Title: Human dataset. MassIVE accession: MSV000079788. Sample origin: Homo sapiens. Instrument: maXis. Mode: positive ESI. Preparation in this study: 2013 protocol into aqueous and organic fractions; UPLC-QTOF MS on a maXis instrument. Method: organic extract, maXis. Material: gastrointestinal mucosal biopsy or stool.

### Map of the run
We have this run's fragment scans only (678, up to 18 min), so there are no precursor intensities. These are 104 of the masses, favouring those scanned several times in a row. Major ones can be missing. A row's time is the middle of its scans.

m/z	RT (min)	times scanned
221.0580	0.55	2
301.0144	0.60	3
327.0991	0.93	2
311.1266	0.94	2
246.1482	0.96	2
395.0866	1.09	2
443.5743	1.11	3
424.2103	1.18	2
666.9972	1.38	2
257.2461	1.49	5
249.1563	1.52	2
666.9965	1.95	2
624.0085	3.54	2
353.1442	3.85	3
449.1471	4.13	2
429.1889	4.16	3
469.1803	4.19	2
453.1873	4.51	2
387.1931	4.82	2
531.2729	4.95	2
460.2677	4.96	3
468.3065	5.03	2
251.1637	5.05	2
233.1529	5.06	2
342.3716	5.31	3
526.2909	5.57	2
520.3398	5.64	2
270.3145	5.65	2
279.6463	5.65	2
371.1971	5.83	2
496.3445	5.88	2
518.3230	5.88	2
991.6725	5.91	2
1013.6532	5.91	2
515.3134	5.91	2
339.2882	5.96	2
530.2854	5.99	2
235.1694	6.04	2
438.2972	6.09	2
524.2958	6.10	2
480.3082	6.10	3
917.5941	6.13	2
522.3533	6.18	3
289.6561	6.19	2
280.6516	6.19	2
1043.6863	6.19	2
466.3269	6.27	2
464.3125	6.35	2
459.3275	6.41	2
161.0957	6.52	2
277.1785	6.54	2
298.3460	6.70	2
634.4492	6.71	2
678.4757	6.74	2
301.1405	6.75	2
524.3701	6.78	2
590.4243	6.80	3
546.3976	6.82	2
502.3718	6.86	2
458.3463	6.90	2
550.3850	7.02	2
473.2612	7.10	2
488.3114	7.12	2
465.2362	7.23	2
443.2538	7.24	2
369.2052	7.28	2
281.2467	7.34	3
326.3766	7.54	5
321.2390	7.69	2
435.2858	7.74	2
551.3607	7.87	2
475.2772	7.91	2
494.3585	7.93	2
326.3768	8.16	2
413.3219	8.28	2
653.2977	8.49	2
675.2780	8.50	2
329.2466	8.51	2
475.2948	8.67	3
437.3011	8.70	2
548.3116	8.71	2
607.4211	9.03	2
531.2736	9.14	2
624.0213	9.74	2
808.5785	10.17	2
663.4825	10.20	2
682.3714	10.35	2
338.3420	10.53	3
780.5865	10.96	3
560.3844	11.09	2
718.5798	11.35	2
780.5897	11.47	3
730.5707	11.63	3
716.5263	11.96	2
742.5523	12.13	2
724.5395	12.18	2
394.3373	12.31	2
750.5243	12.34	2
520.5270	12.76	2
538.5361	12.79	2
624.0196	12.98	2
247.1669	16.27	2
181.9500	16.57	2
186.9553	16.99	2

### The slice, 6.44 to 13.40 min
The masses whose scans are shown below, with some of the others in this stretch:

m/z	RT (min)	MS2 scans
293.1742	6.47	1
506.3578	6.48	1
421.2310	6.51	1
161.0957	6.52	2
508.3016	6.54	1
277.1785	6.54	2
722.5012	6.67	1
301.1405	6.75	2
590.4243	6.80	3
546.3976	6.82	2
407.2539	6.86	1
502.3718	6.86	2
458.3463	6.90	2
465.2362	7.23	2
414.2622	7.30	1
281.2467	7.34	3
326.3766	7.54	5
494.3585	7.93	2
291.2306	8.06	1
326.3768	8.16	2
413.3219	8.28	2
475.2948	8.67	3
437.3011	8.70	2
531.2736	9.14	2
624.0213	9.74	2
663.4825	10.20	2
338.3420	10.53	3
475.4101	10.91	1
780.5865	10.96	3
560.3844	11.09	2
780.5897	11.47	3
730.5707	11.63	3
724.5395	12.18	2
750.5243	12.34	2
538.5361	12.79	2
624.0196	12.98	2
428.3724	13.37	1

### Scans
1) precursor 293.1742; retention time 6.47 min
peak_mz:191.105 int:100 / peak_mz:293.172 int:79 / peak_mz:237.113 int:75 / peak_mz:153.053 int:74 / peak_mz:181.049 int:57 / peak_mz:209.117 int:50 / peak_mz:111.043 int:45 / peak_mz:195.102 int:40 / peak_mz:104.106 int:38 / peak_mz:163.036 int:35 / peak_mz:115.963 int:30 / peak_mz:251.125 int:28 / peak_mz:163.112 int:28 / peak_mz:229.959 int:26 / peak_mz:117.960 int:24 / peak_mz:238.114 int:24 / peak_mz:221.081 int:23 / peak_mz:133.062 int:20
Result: Best ion formula, uncertain: C17H25O4+.

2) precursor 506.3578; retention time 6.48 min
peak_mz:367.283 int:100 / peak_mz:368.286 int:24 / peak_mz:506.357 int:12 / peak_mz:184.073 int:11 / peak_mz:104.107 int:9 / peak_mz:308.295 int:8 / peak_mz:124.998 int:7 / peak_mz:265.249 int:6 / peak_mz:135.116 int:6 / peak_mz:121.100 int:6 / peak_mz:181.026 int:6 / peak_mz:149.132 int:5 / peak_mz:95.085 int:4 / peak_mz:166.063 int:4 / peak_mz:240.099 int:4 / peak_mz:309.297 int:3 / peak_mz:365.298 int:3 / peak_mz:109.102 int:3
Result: The ion is C26H53NO6P+.

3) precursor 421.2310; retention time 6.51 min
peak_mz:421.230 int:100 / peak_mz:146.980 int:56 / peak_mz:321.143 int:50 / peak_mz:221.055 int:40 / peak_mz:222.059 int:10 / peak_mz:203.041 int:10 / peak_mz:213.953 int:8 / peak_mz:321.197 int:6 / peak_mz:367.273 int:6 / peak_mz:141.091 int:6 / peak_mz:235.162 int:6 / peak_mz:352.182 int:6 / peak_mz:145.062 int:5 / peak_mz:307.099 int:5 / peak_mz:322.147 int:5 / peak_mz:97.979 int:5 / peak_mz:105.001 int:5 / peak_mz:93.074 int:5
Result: Tentatively Tri(butoxyethyl)phosphate, CCCCOCCOP(=O)(OCCOCCCC)OCCOCCCC (C18H39O7P, [M+Na]+). (p = 0.58). Class: Organic phosphoric acids and derivatives.
Candidates for C18H39O7P [M+Na]+, with the chance of each:
Tri(butoxyethyl)phosphate, CCCCOCCOP(=O)(OCCOCCCC)OCCOCCCC 63%
none of these 37%
Annotated peaks:
141.091 C8H13O2+
146.980 C2H5NaO4P+
221.055 C6H15NaO5P+
321.143 C12H27NaO6P+
421.230 C18H39NaO7P+ (precursor)

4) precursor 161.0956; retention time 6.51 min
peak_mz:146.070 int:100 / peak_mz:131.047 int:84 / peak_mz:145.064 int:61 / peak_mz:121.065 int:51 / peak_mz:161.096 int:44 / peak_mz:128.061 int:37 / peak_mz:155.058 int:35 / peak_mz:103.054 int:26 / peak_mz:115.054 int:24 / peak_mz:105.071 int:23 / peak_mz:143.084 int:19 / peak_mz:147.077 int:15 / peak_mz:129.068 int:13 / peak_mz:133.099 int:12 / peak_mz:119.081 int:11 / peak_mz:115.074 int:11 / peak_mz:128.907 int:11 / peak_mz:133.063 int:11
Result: The ion is C11H13O+. Possibly formed in the source. (p = 0.98).
Annotated peaks:
103.054 C8H7+
115.054 C9H7+
121.065 C8H9O+
128.061 C10H8+•
131.047 C9H7O+
143.084 C11H11+
145.064 C10H9O+
161.096 C11H13O+ (precursor)

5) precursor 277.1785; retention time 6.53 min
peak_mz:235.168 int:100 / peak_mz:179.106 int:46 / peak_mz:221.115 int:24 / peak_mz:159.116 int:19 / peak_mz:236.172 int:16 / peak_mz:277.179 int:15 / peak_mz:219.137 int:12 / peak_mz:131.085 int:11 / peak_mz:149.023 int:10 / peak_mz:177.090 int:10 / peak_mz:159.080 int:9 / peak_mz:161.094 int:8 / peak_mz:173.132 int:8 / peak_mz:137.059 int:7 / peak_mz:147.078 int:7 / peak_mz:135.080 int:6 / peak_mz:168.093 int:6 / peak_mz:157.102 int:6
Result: C17H25O3+; most likely C17H24O3 as [M+H]+. No structure assigned. (p = 0.91).
Candidates for C17H24O3 [M+H]+, with the chance of each:
(2,6-ditert-butyl-4-formylphenyl) acetate, CC(=O)Oc1c(C(C)(C)C)cc(C=O)cc1C(C)(C)C 25%
C=C1C(C2C(CCC(C)=O)C2(C)C)=CCC1OC(C)=O 9%
CC(=O)Oc1c(C)cc2c(c1O)C(C)CCC2C(C)C 3%
(3,6-ditert-butyl-2-formylphenyl) acetate, CC(=O)Oc1c(C(C)(C)C)ccc(C(C)(C)C)c1C=O 3%
none of these 60%
Annotated peaks:
131.085 C10H11+
135.080 C9H11O+
137.059 C8H9O2+
149.023 C8H5O3+
159.080 C11H11O+
159.116 C12H15+
161.094 C11H13O+
173.132 C13H17+
177.090 C11H13O2+
179.106 C11H15O2+
219.137 C14H19O2+
221.115 C13H17O3+
235.168 C15H23O2+
277.179 C17H25O3+ (precursor)

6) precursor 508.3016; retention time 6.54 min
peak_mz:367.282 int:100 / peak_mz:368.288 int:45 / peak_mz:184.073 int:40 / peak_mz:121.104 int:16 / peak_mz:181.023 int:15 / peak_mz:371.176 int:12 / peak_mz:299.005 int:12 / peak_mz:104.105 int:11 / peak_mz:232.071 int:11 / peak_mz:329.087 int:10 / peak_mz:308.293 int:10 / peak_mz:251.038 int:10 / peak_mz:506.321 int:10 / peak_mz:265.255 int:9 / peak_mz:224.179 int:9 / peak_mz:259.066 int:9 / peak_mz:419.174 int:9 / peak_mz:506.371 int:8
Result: Best ion formula, uncertain: C24H47NO8P+. (p = 0.81).
Annotated peaks:
184.073 C5H15NO4P+
232.071 C9H15NO4P+
308.293 C20H38NO+
367.282 C22H39O4+

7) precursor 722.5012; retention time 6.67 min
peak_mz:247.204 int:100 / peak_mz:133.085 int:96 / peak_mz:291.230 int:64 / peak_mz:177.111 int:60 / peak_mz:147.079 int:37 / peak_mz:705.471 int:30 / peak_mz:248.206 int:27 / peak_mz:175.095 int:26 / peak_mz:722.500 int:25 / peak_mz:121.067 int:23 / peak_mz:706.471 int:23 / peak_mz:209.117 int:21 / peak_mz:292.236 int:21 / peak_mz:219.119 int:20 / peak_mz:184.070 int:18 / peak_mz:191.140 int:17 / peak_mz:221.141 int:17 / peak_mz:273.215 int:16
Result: The ion is C37H72NO12+. (p = 0.93).
Annotated peaks:
133.085 C6H13O3+
175.095 C8H15O4+
177.111 C8H17O4+
209.117 C12H17O3+
221.141 C13H19NO2+•
247.204 C17H27O+
291.230 C19H31O2+
705.471 C37H69O12+
706.471 C36H68NO12+
722.500 C37H72NO12+ (precursor)

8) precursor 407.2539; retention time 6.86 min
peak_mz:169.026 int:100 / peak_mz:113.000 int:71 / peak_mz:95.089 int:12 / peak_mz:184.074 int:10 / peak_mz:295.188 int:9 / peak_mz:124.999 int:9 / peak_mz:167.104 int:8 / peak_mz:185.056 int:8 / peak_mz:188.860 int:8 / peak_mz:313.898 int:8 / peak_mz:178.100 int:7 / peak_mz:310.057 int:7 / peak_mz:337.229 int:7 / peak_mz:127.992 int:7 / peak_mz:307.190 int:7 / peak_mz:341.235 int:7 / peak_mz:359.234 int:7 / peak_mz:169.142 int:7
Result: Formula candidates: C20H40O6P+, score 0.41.

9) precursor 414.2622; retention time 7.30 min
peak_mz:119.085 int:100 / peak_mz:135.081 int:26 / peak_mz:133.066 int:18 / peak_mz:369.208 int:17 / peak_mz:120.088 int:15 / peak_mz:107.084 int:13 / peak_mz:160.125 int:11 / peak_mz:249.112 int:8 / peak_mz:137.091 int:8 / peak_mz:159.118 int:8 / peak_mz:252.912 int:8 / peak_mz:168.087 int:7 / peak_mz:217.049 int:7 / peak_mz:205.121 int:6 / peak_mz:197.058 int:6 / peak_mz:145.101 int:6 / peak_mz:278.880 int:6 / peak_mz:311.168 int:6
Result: Best ion formula, uncertain: C25H36NO4+. (p = 0.69).
Annotated peaks:
107.084 C8H11+
119.085 C9H11+
135.081 C9H11O+
145.101 C11H13+
160.125 C12H16+•
205.121 C13H17O2+
217.049 C12H9O4+
249.112 C14H17O4+

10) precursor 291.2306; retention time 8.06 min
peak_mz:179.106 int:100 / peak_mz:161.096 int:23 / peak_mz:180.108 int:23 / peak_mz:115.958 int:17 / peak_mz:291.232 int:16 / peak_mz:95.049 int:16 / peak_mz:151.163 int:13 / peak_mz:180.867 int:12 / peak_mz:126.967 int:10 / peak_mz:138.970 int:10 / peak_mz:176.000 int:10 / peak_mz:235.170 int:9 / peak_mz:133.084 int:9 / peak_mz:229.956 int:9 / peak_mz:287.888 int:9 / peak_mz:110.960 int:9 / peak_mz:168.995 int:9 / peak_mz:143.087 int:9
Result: The ion is C19H31O2+. (p = 0.92).
Annotated peaks:
95.049 C6H7O+
161.096 C11H13O+
179.106 C11H15O2+
291.232 C19H31O2+ (precursor)

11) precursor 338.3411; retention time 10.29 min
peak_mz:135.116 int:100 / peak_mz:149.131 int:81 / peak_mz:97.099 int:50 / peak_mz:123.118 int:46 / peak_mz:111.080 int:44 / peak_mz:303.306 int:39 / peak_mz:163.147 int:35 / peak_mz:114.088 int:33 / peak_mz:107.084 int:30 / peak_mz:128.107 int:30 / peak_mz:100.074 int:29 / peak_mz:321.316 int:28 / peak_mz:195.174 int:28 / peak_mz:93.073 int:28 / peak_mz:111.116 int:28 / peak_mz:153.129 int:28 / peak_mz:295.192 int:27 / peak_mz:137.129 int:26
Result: A weak lead: FA 22:1 amide, C22H43NO, [M+H]+. Some main peaks are unassigned, so the spectrum may be mixed.

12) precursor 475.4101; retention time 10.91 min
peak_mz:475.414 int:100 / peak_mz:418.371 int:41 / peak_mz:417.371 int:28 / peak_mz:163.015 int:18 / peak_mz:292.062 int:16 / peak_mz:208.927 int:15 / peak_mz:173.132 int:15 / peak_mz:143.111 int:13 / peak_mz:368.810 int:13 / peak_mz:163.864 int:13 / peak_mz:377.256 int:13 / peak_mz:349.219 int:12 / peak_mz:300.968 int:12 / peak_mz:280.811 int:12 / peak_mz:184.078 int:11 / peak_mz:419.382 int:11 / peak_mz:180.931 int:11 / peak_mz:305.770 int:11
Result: Low-mass fragments fit 173.132 C13H17+.

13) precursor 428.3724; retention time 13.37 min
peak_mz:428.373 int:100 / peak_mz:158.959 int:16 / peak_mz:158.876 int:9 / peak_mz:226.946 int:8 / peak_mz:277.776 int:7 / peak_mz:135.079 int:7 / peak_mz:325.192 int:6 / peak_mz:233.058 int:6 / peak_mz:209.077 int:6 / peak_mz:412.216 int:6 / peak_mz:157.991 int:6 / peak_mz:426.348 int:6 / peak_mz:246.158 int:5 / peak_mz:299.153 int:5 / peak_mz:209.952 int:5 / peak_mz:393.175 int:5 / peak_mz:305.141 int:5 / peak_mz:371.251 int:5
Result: Best ion formula, uncertain: C25H50NO4+.

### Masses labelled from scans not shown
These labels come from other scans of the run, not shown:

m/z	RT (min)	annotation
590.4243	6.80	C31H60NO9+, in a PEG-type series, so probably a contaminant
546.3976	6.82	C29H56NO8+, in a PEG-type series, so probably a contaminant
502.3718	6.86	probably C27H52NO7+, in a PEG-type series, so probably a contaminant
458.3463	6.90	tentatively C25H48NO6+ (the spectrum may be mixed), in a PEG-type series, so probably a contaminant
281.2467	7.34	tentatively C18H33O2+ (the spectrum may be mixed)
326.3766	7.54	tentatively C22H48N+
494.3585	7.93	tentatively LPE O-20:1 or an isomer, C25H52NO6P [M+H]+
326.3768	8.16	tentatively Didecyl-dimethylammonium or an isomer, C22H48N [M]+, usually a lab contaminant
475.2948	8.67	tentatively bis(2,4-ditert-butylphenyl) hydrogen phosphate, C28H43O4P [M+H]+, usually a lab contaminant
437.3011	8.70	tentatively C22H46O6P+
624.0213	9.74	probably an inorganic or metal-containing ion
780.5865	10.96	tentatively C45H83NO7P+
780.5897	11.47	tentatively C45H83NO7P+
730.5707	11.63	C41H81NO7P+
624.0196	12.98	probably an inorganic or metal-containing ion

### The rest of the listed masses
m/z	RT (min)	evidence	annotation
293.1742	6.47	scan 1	tentatively C17H25O4+
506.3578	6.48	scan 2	probably C26H53NO6P+
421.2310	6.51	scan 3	tentatively Tri(butoxyethyl)phosphate, C18H39O7P [M+Na]+, usually a lab contaminant
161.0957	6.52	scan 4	probably C11H13O+
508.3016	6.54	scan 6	tentatively C24H47NO8P+
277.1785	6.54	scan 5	probably C17H24O3 [M+H]+
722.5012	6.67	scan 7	C37H72NO12+, in a PEG-type series, so probably a contaminant
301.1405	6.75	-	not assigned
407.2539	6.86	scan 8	not assigned
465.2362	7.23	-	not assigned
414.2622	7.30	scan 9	tentatively C25H36NO4+
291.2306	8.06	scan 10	C19H31O2+
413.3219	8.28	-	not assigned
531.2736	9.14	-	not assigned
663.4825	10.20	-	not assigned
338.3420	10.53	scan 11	tentatively FA 22:1 amide, C22H43NO [M+H]+ (the spectrum may be mixed), usually a lab contaminant
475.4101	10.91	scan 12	not assigned
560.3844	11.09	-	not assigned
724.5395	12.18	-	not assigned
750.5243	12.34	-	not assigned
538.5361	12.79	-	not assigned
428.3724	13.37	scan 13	tentatively C25H50NO4+